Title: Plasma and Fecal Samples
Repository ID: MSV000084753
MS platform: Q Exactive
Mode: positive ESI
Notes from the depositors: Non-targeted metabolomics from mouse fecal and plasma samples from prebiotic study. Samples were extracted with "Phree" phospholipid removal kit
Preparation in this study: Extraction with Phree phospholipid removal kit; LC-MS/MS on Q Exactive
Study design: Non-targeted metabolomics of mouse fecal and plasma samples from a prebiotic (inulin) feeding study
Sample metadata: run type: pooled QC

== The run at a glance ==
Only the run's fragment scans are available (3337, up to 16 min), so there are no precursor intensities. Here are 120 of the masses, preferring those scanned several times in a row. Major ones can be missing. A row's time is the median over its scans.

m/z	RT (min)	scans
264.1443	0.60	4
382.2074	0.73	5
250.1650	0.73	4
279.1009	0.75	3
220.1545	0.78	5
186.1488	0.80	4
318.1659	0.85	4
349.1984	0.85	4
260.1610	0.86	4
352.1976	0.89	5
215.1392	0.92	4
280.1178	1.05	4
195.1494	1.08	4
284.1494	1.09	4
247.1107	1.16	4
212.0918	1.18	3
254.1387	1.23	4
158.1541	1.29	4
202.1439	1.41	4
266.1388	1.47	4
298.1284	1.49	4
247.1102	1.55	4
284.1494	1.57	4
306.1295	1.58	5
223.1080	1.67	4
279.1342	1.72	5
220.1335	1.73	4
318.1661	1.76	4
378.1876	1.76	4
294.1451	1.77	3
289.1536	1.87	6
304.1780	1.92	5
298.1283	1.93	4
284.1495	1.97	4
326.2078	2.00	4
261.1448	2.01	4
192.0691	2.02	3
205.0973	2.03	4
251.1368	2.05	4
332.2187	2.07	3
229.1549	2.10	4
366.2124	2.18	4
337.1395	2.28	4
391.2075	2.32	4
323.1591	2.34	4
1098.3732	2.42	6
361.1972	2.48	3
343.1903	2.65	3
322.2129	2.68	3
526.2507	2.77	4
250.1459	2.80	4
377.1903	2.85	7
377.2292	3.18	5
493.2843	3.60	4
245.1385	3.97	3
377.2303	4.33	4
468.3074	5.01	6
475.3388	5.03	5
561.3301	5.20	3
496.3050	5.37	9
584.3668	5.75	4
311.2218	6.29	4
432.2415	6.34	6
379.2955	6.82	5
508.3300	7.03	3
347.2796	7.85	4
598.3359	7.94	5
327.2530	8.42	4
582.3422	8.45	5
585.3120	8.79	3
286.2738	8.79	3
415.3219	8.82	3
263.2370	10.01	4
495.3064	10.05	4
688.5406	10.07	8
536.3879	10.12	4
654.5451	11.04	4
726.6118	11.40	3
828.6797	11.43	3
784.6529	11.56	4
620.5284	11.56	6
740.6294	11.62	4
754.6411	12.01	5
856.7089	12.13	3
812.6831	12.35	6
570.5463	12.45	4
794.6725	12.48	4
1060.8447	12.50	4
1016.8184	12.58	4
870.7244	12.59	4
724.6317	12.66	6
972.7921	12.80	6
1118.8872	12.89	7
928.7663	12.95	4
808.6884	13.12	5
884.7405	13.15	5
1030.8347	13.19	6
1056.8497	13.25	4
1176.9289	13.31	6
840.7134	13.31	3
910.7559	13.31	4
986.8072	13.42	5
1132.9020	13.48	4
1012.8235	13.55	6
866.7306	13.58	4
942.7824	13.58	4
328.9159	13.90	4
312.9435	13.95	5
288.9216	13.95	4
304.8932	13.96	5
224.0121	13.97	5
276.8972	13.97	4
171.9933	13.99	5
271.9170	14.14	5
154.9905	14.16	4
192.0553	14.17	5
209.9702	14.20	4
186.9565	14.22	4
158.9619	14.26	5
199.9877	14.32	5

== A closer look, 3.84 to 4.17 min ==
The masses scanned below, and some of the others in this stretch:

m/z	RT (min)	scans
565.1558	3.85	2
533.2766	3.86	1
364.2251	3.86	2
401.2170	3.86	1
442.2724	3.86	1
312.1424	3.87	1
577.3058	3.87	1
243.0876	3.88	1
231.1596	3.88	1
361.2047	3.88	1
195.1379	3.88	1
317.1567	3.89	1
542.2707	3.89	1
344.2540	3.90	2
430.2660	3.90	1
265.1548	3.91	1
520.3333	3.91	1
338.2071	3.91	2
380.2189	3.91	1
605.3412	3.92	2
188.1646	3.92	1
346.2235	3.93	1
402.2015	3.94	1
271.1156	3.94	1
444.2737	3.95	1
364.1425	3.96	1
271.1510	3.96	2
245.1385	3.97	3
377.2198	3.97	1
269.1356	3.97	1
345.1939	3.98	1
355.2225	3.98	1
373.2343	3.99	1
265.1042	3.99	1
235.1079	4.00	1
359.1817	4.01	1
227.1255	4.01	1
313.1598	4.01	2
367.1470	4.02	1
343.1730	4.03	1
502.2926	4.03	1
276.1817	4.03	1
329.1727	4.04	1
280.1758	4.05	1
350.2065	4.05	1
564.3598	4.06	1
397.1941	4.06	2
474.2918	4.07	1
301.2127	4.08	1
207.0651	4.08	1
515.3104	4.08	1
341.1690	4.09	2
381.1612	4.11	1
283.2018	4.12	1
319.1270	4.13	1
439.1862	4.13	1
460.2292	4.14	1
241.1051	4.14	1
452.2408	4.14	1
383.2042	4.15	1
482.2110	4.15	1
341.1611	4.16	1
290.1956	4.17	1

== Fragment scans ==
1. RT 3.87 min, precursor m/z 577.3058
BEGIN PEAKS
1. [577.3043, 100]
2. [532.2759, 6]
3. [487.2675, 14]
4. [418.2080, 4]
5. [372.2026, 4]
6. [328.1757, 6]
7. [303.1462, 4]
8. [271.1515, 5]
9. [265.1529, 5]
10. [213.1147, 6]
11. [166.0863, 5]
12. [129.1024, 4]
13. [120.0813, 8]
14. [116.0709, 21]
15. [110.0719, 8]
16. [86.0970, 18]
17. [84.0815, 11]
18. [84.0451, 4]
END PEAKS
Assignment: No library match. Formula: undetermined. By mass alone: 129.1024 C6H13N2O+, 120.0813 C8H10N+, 116.0709 C5H10NO2+, 86.0970 C5H12N+, 84.0815 C5H10N+, 84.0451 C4H6NO+. Possible markers: 120.0813 (phenylalanine immonium), 86.0970 (leucine or isoleucine immonium), 84.0815 (lysine or pipecolate immonium).

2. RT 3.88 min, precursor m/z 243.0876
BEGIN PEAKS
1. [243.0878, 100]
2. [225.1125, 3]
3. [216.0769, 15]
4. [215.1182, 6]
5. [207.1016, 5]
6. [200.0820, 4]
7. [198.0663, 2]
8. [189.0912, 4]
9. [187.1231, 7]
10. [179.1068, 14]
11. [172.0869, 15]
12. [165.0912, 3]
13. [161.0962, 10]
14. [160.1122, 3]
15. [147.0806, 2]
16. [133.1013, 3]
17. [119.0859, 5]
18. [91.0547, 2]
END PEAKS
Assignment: [M+H]+ of C12H10N4O2; probably lumichrome, Cc1cc2nc3[nH]c(=O)[nH]c(=O)c3nc2cc1C or a near isomer.

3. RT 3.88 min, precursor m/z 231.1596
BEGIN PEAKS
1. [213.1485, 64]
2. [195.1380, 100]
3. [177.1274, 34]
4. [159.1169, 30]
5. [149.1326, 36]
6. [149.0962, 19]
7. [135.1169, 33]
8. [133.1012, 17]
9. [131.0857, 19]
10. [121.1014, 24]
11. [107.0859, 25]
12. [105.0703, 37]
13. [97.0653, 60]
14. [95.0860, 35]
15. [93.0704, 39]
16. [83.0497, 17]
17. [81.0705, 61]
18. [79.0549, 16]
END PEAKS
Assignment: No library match. Formula: undetermined. Losses from the precursor: H2O to 213.1485, 2 H2O to 195.1380, 3 H2O to 177.1274. By mass alone: 97.0653 C6H9O+, 95.0860 C7H11+, 83.0497 C5H7O+, 81.0705 C6H9+.

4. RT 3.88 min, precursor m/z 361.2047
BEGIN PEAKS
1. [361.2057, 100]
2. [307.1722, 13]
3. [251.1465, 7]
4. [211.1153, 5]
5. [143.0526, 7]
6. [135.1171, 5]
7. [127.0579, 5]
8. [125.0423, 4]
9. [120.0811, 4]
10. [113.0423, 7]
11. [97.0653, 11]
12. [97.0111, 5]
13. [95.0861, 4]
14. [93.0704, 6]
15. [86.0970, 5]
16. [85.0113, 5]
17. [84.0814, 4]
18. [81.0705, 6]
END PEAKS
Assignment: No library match. Formula: undetermined. Losses from the precursor: 3 H2O to 307.1722. By mass alone: 135.1171 C10H15+, 120.0811 C8H10N+, 97.0653 C6H9O+, 95.0861 C7H11+, 93.0704 C7H9+, 86.0970 C5H12N+, 84.0814 C5H10N+, 81.0705 C6H9+. Possible markers: 120.0811 (phenylalanine immonium), 86.0970 (leucine or isoleucine immonium), 84.0814 (lysine or pipecolate immonium).

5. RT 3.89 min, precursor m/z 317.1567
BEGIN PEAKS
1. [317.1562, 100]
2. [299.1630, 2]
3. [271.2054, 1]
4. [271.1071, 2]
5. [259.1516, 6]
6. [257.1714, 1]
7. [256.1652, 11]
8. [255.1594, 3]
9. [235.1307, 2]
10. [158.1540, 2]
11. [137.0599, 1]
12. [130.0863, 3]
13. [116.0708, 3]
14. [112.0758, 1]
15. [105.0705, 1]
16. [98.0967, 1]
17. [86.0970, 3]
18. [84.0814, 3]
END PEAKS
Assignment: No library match. Formula: undetermined. By mass alone: 158.1540 C9H20NO+, 130.0863 C6H12NO2+, 116.0708 C5H10NO2+, 112.0758 C6H10NO+, 105.0705 C8H9+, 98.0967 C6H12N+, 86.0970 C5H12N+, 84.0814 C5H10N+. Possible markers: 86.0970 (leucine or isoleucine immonium), 84.0814 (lysine or pipecolate immonium).

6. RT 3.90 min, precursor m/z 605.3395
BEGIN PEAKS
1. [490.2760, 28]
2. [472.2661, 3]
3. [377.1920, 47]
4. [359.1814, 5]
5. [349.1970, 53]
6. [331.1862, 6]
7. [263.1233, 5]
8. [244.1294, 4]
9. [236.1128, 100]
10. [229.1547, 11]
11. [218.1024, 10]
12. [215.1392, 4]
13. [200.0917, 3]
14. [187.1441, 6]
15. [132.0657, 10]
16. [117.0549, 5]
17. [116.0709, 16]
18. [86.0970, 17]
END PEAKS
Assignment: Ion C27H49N4O11+, likely [M+H]+ of C27H48N4O11; structure open. This scan alone may not settle the call. Estimated probability 0.75.
Fragment ions:
- m/z 490.2760 C22H40N3O9+
- m/z 377.1920 C16H29N2O8+
- m/z 359.1814 C16H27N2O7+
- m/z 349.1970 C15H29N2O7+
- m/z 331.1862 C15H27N2O6+
- m/z 263.1233 C10H19N2O6+
- m/z 236.1128 C9H18NO6+
- m/z 229.1547 C11H21N2O3+
- m/z 218.1024 C9H16NO5+
- m/z 187.1441 C9H19N2O2+
- m/z 132.0657 C5H10NO3+
- m/z 117.0549 C5H9O3+
- m/z 116.0709 C5H10NO2+
- m/z 86.0970 C5H12N+

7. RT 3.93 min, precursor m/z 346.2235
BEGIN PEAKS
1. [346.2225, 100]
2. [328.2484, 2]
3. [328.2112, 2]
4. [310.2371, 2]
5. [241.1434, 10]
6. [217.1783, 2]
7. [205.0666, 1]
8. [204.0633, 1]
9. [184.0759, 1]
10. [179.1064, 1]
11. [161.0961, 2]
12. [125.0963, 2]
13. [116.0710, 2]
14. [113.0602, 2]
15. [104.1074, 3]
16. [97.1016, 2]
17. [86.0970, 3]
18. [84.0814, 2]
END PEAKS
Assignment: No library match. Candidate ion formulas, none certain: C17H32NO6+ 0.68. If right, neutral C17H31NO6, [M+H]+. Under C17H32NO6+: fragment formulas: 328.2112 C17H30NO5+, 241.1434 C13H21O4+, 184.0759 C12H10NO+, 179.1064 C11H15O2+, 161.0961 C11H13O+, 125.0963 C8H13O+, 116.0710 C5H10NO2+, 113.0602 C6H9O2+, 104.1074 C5H14NO+, 97.1016 C7H13+, 86.0970 C5H12N+, 84.0814 C5H10N+.

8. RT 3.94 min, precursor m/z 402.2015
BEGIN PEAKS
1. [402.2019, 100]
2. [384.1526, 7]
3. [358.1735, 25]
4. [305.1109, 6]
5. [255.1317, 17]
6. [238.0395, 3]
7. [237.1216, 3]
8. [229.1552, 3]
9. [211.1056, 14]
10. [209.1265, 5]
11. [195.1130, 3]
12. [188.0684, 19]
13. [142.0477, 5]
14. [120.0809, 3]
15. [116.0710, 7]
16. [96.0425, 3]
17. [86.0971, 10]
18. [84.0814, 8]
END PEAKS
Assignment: Tentatively Ile-Thr-Phe, CCC(C)C(N)C(=O)NC(C(=O)NC(Cc1ccccc1)C(=O)O)C(C)O or a related isomer (C19H29N3O5, [M+Na]+). Estimated probability 0.52. Class: Polypeptides.
Fragment ions:
- m/z 402.2019 C19H29N3NaO5+ precursor
- m/z 358.1735 C17H25N3NaO4+ (C2H4O lost)
- m/z 305.1109 C13H18N2NaO5+ (C6H11N lost)
- m/z 255.1317 C10H20N2NaO4+
- m/z 237.1216 C10H18N2NaO3+
- m/z 229.1552 C11H21N2O3+
- m/z 211.1056 C8H16N2NaO3+
- m/z 209.1265 C9H18N2NaO2+
- m/z 195.1130 C10H15N2O2+
- m/z 188.0684 C9H11NNaO2+
- m/z 142.0477 C4H9NNaO3+
- m/z 120.0809 C8H10N+
- m/z 116.0710 C5H10NO2+
- m/z 96.0425 C3H7NNaO+
- m/z 86.0971 C5H12N+
- m/z 84.0814 C5H10N+

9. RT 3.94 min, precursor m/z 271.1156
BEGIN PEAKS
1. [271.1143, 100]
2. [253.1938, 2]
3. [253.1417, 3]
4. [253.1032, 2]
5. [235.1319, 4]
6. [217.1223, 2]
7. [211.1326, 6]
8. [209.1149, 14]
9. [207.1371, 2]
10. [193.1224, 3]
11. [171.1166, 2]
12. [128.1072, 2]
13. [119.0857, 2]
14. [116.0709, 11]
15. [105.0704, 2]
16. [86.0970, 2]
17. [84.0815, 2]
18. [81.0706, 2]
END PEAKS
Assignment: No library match. Formula: undetermined. By mass alone: 171.1166 C13H15+, 128.1072 C7H14NO+, 119.0857 C9H11+, 116.0709 C5H10NO2+, 105.0704 C8H9+, 86.0970 C5H12N+, 84.0815 C5H10N+, 81.0706 C6H9+. Possible markers: 86.0970 (leucine or isoleucine immonium).

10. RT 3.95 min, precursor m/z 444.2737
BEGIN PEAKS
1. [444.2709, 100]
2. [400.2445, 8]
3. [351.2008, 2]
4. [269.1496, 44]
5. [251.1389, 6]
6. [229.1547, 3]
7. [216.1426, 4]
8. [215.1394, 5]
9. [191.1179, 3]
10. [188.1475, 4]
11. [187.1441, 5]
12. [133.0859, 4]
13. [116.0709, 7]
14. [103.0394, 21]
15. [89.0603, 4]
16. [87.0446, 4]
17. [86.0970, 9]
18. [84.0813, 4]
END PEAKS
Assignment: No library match. Formula: undetermined. By mass alone: 133.0859 C6H13O3+, 116.0709 C5H10NO2+, 103.0394 C4H7O3+, 89.0603 C4H9O2+, 87.0446 C4H7O2+, 86.0970 C5H12N+, 84.0813 C5H10N+. Possible markers: 86.0970 (leucine or isoleucine immonium).

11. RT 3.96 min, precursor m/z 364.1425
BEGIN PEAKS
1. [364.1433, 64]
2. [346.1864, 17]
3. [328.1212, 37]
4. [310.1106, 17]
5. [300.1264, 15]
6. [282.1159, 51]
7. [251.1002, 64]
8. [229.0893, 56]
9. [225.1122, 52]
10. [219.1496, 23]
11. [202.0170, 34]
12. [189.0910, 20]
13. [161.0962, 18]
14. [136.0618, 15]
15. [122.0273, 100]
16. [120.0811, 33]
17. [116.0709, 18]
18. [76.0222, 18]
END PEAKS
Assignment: Ion C15H26NO7S+, likely [M+H]+ of C15H25NO7S; structure open. Estimated probability 0.91. Class: Carboxylic acids and derivatives. This scan alone may not settle the call.
Fragment ions:
- m/z 364.1433 C15H26NO7S+ precursor
- m/z 328.1212 C15H22NO5S+ (2 H2O lost)
- m/z 310.1106 C15H20NO4S+ (3 H2O lost)
- m/z 300.1264 C14H22NO4S+ (CH2O2 + H2O lost)
- m/z 282.1159 C14H20NO3S+
- m/z 229.0893 C11H17O3S+
- m/z 225.1122 C12H17O4+
- m/z 202.0170 C7H8NO4S+
- m/z 189.0910 C12H13O2+
- m/z 161.0962 C11H13O+
- m/z 122.0273 C3H8NO2S+
- m/z 120.0811 C8H10N+
- m/z 116.0709 C5H10NO2+
- m/z 76.0222 C2H6NS+

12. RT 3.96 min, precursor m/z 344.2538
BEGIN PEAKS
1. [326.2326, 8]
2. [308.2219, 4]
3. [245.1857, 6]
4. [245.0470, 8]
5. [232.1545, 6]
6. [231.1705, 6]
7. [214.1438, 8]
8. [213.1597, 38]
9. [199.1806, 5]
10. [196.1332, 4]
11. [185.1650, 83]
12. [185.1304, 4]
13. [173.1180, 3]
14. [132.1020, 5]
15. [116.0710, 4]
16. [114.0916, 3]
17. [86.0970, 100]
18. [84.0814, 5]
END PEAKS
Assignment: Tentatively Val-Leu-Ile, CCC(C)C(NC(=O)C(CC(C)C)NC(=O)C(N)C(C)C)C(=O)O or a related isomer (C17H33N3O4, [M+H]+). Estimated probability 0.51.
Fragment ions:
- m/z 245.1857 C12H25N2O3+ (C5H9NO lost)
- m/z 232.1545 C11H22NO4+
- m/z 231.1705 C11H23N2O3+
- m/z 214.1438 C11H20NO3+
- m/z 213.1597 C11H21N2O2+
- m/z 199.1806 C11H23N2O+
- m/z 196.1332 C11H18NO2+
- m/z 185.1650 C10H21N2O+
- m/z 132.1020 C6H14NO2+
- m/z 116.0710 C5H10NO2+
- m/z 86.0970 C5H12N+
- m/z 84.0814 C5H10N+

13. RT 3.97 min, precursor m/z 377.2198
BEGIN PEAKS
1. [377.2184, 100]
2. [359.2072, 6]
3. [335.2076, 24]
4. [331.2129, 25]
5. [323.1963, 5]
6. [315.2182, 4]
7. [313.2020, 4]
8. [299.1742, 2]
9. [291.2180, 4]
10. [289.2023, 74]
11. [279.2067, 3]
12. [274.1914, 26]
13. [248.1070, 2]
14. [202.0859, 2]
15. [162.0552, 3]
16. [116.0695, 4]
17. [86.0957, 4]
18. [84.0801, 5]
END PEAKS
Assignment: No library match. Candidate ion formulas, none certain: C19H29N4O4+ 0.39.

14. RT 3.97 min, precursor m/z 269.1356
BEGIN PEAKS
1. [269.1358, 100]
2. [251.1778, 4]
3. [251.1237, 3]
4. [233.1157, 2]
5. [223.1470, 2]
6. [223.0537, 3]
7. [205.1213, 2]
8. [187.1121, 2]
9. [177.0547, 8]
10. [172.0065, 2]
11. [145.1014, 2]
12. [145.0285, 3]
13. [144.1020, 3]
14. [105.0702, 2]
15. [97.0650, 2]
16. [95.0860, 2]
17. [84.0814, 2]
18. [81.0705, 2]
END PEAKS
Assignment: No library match. Formula: undetermined. Losses from the precursor: 2 H2O to 233.1157. By mass alone: 145.1014 C11H13+, 144.1020 C7H14NO2+, 105.0702 C8H9+, 97.0650 C6H9O+, 95.0860 C7H11+, 81.0705 C6H9+.

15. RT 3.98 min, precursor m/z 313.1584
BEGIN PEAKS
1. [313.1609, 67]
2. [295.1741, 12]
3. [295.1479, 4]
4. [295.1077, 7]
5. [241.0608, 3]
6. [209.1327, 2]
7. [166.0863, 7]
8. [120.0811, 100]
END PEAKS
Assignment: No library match. Candidate ion formulas, none certain: C15H25N2O3S+ 0.58. If right, neutral C15H24N2O3S, [M+H]+. Under C15H25N2O3S+: fragments: 166.0863 C9H12NO2+, 120.0811 C8H10N+.

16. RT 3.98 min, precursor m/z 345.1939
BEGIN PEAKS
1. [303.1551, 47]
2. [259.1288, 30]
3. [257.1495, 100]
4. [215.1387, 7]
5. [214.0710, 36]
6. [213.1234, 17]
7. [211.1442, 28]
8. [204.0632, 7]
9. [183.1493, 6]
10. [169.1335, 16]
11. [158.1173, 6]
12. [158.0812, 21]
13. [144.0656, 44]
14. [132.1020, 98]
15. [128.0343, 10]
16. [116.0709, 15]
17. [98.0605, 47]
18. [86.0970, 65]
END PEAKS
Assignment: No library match. Formula: undetermined. By mass alone: 158.0812 C7H12NO3+, 144.0656 C6H10NO3+, 132.1020 C6H14NO2+, 128.0343 C5H6NO3+, 116.0709 C5H10NO2+, 98.0605 C5H8NO+, 86.0970 C5H12N+. Possible markers: 86.0970 (leucine or isoleucine immonium).

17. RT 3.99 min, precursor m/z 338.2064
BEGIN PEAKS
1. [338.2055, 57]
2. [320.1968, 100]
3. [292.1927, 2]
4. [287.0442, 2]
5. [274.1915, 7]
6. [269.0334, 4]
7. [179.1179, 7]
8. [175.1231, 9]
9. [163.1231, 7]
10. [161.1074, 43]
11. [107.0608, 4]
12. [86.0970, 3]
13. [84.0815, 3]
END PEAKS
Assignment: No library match. Candidate ion formulas, none certain: C17H28N3O4+ 0.82. If right, neutral C17H27N3O4, [M+H]+. Under C17H28N3O4+: fragment formulas: 320.1968 C17H26N3O3+, 274.1915 C16H24N3O+, 179.1179 C10H15N2O+, 175.1231 C11H15N2+, 163.1231 C10H15N2+, 161.1074 C10H13N2+. Losses from the precursor: H2O to 320.1968.

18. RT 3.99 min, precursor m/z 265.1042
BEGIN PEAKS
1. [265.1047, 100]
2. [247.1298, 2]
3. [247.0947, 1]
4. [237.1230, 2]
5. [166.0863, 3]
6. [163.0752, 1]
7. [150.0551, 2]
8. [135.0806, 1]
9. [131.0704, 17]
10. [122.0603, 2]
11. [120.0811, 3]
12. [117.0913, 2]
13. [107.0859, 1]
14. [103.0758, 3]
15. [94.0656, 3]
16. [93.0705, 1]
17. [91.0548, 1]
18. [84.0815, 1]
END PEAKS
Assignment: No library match. Formula: undetermined. By mass alone: 135.0806 C9H11O+, 131.0704 C6H11O3+, 117.0913 C6H13O2+, 103.0758 C5H11O2+.

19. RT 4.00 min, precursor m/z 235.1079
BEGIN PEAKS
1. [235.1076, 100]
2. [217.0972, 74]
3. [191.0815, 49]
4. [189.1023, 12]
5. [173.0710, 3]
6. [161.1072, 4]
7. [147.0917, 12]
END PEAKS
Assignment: [M+H]+ of C12H14N2O3; best candidate, uncertain: 4-(2-hydroxyethyl)-6,7-dimethyl-1H-quinoxaline-2,3-dione, Cc1cc2[nH]c(=O)c(=O)n(CCO)c2cc1C. Estimated probability 0.56.
Chance of each structure for C12H14N2O3 [M+H]+:
- 4-(2-hydroxyethyl)-6,7-dimethyl-1H-quinoxaline-2,3-dione, Cc1cc2[nH]c(=O)c(=O)n(CCO)c2cc1C (56%)
- something else (44%)
Fragment ions:
- m/z 235.1076 C12H15N2O3+ precursor
- m/z 217.0972 C12H13N2O2+ (H2O lost)
- m/z 191.0815 C10H11N2O2+ (C2H4O lost)
- m/z 189.1023 C11H13N2O+ (CH2O2 lost)
- m/z 173.0710 C10H9N2O+ (C2H6O2 lost)
- m/z 161.1072 C10H13N2+ (C2H2O3 lost)
- m/z 147.0917 C9H11N2+ (C3H4O3 lost)

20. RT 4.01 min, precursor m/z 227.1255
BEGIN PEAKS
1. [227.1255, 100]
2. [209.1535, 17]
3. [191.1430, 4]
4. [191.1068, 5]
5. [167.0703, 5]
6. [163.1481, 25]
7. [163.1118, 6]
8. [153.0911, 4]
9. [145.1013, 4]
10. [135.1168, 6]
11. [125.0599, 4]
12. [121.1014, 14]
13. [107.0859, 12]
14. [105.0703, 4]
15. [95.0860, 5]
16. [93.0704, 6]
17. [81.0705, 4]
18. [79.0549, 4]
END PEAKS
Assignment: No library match. Formula: undetermined.

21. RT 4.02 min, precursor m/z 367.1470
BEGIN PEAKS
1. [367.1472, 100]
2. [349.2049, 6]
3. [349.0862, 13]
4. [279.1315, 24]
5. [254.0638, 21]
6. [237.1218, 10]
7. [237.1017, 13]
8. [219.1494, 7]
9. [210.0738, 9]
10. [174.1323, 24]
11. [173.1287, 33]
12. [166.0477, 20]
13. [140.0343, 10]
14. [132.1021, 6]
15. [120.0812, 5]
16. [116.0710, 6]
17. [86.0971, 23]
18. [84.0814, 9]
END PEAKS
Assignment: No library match. Formula: undetermined. By mass alone: 173.1287 C8H17N2O2+, 140.0343 C6H6NO3+, 132.1021 C6H14NO2+, 120.0812 C8H10N+, 116.0710 C5H10NO2+, 86.0971 C5H12N+, 84.0814 C5H10N+. Possible markers: 120.0812 (phenylalanine immonium), 86.0971 (leucine or isoleucine immonium), 84.0814 (lysine or pipecolate immonium).

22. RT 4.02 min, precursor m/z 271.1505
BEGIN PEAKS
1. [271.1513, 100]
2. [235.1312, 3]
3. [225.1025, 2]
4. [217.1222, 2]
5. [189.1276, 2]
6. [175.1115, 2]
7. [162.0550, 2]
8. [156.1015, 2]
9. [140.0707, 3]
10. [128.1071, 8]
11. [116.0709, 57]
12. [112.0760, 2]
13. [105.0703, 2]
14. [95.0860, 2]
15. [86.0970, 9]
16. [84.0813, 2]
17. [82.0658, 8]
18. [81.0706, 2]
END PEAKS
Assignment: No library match. Formula: undetermined.

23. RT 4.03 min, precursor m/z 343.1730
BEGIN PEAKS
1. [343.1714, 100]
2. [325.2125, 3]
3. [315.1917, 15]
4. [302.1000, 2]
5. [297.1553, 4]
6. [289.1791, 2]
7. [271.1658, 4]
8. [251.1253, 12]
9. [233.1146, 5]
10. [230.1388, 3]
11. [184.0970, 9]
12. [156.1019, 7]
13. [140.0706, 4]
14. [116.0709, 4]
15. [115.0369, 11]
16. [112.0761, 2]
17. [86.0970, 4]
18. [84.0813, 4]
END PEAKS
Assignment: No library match. Formula: undetermined. By mass alone: 156.1019 C8H14NO2+, 140.0706 C7H10NO2+, 116.0709 C5H10NO2+, 112.0761 C6H10NO+, 86.0970 C5H12N+, 84.0813 C5H10N+. Possible markers: 86.0970 (leucine or isoleucine immonium), 84.0813 (lysine or pipecolate immonium).

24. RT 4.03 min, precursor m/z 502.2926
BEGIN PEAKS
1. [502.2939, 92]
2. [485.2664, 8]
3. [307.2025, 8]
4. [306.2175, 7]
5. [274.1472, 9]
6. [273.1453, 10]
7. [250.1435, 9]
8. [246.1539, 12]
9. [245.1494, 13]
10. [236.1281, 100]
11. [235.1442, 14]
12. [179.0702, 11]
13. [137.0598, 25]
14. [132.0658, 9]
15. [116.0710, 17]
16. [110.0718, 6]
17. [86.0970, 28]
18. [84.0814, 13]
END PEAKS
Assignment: Ion C27H40N3O6+, likely [M+H]+ of C27H39N3O6; structure open. Estimated probability 0.82.
Chance of each structure for C27H39N3O6 [M+H]+:
- COc1cc(CCC(=O)NCCCCNCCCNC(=O)CCc2ccc(O)c(OC)c2)ccc1O (in silico) (11%)
- COc1ccc(CCC(=O)NCCCCNCCCNC(=O)CCc2ccc(OC)c(O)c2)cc1O (in silico) (7%)
- something else (82%)
Fragment ions:
- m/z 502.2939 C27H40N3O6+ precursor
- m/z 485.2664 C27H37N2O6+ (NH3 lost)
- m/z 307.2025 C17H27N2O3+
- m/z 306.2175 C17H28N3O2+
- m/z 273.1453 C12H21N2O5+
- m/z 250.1435 C14H20NO3+
- m/z 245.1494 C11H21N2O4+
- m/z 236.1281 C13H18NO3+
- m/z 235.1442 C13H19N2O2+
- m/z 179.0702 C10H11O3+
- m/z 137.0598 C8H9O2+
- m/z 132.0658 C5H10NO3+
- m/z 116.0710 C5H10NO2+
- m/z 110.0718 C5H8N3+
- m/z 86.0970 C5H12N+
- m/z 84.0814 C5H10N+

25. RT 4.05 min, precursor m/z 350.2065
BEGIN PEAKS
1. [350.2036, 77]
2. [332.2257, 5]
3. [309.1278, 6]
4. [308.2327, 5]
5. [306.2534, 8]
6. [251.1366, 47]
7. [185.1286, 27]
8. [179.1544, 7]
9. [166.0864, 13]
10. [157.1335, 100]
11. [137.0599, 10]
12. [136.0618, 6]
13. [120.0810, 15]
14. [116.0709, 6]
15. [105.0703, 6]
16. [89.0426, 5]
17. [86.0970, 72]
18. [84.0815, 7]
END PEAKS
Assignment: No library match. Formula: undetermined. By mass alone: 136.0618 C5H6N5+, 120.0810 C8H10N+, 116.0709 C5H10NO2+, 105.0703 C8H9+, 86.0970 C5H12N+, 84.0815 C5H10N+. Possible markers: 120.0810 (phenylalanine immonium), 86.0970 (leucine or isoleucine immonium).

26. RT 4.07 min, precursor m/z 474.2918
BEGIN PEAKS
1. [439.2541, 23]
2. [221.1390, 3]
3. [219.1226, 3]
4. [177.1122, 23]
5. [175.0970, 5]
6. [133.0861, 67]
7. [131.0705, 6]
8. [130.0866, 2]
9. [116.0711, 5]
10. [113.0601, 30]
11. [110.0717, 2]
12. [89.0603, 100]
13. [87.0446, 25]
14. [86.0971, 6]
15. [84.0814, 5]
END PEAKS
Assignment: Ion C20H44NO11+, likely [M+NH4]+ of C20H40O11; structure open. Estimated probability 0.90.
Chance of each structure for C20H40O11 [M+NH4]+:
- O=C(O)CCCOCCOCCOCCOCCOCCOCCOCCOCCO (in silico) (7%)
- COC(=O)CCOCCOCCOCCOCCOCCOCCOCCOCCO (6%)
- something else (87%)
Fragment ions:
- m/z 439.2541 C20H39O10+ (H2O + NH3 lost)
- m/z 177.1122 C8H17O4+
- m/z 175.0970 C8H15O4+
- m/z 133.0861 C6H13O3+
- m/z 131.0705 C6H11O3+
- m/z 113.0601 C6H9O2+
- m/z 89.0603 C4H9O2+
- m/z 87.0446 C4H7O2+

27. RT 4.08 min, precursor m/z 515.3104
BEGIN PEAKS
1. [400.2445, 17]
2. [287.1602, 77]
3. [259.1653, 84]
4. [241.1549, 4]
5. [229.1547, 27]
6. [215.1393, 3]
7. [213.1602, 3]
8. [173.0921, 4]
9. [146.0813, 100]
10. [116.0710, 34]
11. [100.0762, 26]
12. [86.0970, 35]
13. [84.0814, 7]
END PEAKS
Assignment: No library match. Candidate ion formulas, none certain: C29H43N2O6+ 0.22. By mass alone: 146.0813 C6H12NO3+, 116.0710 C5H10NO2+, 100.0762 C5H10NO+, 86.0970 C5H12N+, 84.0814 C5H10N+. Possible markers: 86.0970 (leucine or isoleucine immonium).

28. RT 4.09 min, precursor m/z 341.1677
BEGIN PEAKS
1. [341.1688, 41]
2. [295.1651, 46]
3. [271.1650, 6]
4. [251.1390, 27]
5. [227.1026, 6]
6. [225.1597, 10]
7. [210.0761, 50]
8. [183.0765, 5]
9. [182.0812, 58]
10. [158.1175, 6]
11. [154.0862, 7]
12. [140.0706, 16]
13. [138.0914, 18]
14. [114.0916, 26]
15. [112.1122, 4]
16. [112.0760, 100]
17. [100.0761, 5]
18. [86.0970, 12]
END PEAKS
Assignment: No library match. Formula: undetermined. By mass alone: 140.0706 C7H10NO2+, 138.0914 C8H12NO+, 114.0916 C6H12NO+, 112.0760 C6H10NO+, 86.0970 C5H12N+.

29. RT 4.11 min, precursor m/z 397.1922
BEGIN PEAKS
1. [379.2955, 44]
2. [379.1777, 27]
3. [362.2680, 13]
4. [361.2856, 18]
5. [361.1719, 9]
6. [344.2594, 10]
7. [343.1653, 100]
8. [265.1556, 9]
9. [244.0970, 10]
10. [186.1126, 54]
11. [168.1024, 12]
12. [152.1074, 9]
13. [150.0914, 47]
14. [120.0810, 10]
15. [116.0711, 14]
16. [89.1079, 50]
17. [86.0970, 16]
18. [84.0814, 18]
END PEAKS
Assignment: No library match. Formula: undetermined. By mass alone: 152.1074 C9H14NO+, 150.0914 C9H12NO+, 120.0810 C8H10N+, 116.0711 C5H10NO2+, 89.1079 C4H13N2+, 86.0970 C5H12N+, 84.0814 C5H10N+. Possible markers: 86.0970 (leucine or isoleucine immonium), 84.0814 (lysine or pipecolate immonium).

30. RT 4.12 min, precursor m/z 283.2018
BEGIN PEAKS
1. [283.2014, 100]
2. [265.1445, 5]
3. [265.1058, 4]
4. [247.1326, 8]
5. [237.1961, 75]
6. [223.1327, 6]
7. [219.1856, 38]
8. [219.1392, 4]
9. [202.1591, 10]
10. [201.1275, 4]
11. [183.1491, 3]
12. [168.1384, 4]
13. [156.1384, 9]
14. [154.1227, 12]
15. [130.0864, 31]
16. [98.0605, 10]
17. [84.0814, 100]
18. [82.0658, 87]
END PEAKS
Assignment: Composition C15H27N2O3+; not identified further. This scan alone may not settle the call. Estimated probability 0.93.
Fragment ions:
- m/z 283.2014 C15H27N2O3+ precursor
- m/z 237.1961 C14H25N2O+ (CH2O2 lost)
- m/z 223.1327 C13H19O3+ (C2H8N2 lost)
- m/z 219.1856 C14H23N2+ (CH2O2 + H2O lost)
- m/z 219.1392 C14H19O2+
- m/z 202.1591 C14H20N+
- m/z 156.1384 C9H18NO+
- m/z 154.1227 C9H16NO+
- m/z 130.0864 C6H12NO2+
- m/z 98.0605 C5H8NO+
- m/z 84.0814 C5H10N+
- m/z 82.0658 C5H8N+

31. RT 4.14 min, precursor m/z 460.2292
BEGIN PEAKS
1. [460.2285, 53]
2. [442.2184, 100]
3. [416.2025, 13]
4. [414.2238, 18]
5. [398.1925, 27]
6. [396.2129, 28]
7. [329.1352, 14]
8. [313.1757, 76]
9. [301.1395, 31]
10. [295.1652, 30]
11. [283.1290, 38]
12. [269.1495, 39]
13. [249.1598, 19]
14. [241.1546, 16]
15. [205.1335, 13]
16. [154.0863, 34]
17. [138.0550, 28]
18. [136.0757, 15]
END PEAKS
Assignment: Formula only (level 4): C20H33N3O9, [M+H]+.
Fragment ions:
- m/z 460.2285 C20H34N3O9+ precursor
- m/z 442.2184 C20H32N3O8+ (H2O lost)
- m/z 416.2025 C18H30N3O8+ (C2H4O lost)
- m/z 414.2238 C19H32N3O7+ (CH2O2 lost)
- m/z 398.1925 C18H28N3O7+ (C2H6O2 lost)
- m/z 396.2129 C19H30N3O6+ (CH2O2 + H2O lost)
- m/z 329.1352 C14H21N2O7+
- m/z 313.1757 C15H25N2O5+
- m/z 301.1395 C13H21N2O6+
- m/z 295.1652 C15H23N2O4+
- m/z 283.1290 C13H19N2O5+
- m/z 269.1495 C13H21N2O4+
- m/z 249.1598 C14H21N2O2+
- m/z 241.1546 C12H21N2O3+
- m/z 205.1335 C12H17N2O+
- m/z 154.0863 C8H12NO2+
- m/z 138.0550 C7H8NO2+
- m/z 136.0757 C8H10NO+

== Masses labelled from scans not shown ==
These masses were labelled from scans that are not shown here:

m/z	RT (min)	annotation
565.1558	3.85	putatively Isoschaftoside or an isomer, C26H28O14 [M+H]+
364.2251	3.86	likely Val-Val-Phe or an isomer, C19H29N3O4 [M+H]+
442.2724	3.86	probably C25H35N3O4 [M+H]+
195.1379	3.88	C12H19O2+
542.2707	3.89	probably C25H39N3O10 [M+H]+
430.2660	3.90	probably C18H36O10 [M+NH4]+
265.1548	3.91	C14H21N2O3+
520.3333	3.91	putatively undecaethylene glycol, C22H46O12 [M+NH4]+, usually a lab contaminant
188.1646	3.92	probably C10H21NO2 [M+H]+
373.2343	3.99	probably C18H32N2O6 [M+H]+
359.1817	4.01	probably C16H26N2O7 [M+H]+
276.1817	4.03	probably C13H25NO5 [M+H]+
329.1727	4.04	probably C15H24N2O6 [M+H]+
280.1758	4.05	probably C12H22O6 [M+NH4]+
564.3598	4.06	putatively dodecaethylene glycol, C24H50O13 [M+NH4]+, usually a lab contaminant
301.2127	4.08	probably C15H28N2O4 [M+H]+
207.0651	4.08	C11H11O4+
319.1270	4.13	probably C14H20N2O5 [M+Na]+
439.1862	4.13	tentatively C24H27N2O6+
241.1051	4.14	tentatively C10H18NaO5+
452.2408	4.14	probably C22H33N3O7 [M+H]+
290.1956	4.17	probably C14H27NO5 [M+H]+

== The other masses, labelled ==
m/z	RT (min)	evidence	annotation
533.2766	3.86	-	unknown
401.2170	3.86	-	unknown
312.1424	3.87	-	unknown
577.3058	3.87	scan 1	unknown
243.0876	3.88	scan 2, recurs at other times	likely lumichrome or an isomer, C12H10N4O2 [M+H]+ (perhaps background, or a peak's tail)
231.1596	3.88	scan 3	unknown
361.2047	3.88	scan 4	unknown
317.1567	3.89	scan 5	unknown
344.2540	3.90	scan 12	tentatively Val-Leu-Ile or an isomer, C17H33N3O4 [M+H]+
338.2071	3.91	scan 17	unknown
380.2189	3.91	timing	probably [M+H]+ of the molecule that gives 402.2015 (tentatively Ile-Thr-Phe or an isomer)
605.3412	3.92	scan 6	probably C27H48N4O11 [M+H]+
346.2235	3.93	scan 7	unknown
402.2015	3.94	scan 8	tentatively Ile-Thr-Phe or an isomer, C19H29N3O5 [M+Na]+
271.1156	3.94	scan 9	unknown
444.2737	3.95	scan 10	unknown
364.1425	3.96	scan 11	probably C15H25NO7S [M+H]+
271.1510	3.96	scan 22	unknown
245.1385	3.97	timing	probably [M+H-H2O]+ of the molecule that gives 280.1758 (C12H22O6)
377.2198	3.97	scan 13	unknown
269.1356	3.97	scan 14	unknown
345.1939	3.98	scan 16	unknown
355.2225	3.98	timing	probably [M+H-H2O]+ of the molecule that gives 373.2343 (C18H32N2O6)
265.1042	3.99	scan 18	unknown
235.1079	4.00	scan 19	tentatively 4-(2-hydroxyethyl)-6,7-dimethyl-1H-quinoxaline-2,3-dione, C12H14N2O3 [M+H]+
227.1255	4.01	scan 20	unknown
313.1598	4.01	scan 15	unknown
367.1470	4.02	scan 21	unknown
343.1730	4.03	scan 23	unknown
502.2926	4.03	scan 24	probably C27H39N3O6 [M+H]+
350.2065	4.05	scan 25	unknown
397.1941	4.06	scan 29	unknown
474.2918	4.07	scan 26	probably C20H40O11 [M+NH4]+
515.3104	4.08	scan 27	unknown
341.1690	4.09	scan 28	unknown
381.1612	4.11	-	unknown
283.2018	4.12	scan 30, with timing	probably [M+H-H2O]+ of the molecule that gives 301.2127 (C15H28N2O4)
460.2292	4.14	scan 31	probably C20H33N3O9 [M+H]+
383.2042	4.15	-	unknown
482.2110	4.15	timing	probably [M+Na]+ of the molecule that gives 460.2292 (C20H33N3O9)
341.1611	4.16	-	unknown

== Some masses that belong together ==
- At 3.94 min, 2 masses probably come from one molecule, tentatively Ile-Thr-Phe or an isomer (C19H29N3O5): 402.2015 [M+Na]+ and 380.2189 [M+H]+.
- At 3.99 min, 2 masses probably come from one molecule, C18H32N2O6: 373.2343 [M+H]+ and 355.2225 [M+H-H2O]+.
- At 4.05 min, 2 masses probably come from one molecule, C12H22O6: 280.1758 [M+NH4]+ and 245.1385 [M+H-H2O]+.
- At 4.08 min, 2 masses probably come from one molecule, C15H28N2O4: 301.2127 [M+H]+ and 283.2018 [M+H-H2O]+.
- At 4.14 min, 2 masses probably come from one molecule, C20H33N3O9: 460.2292 [M+H]+ and 482.2110 [M+Na]+.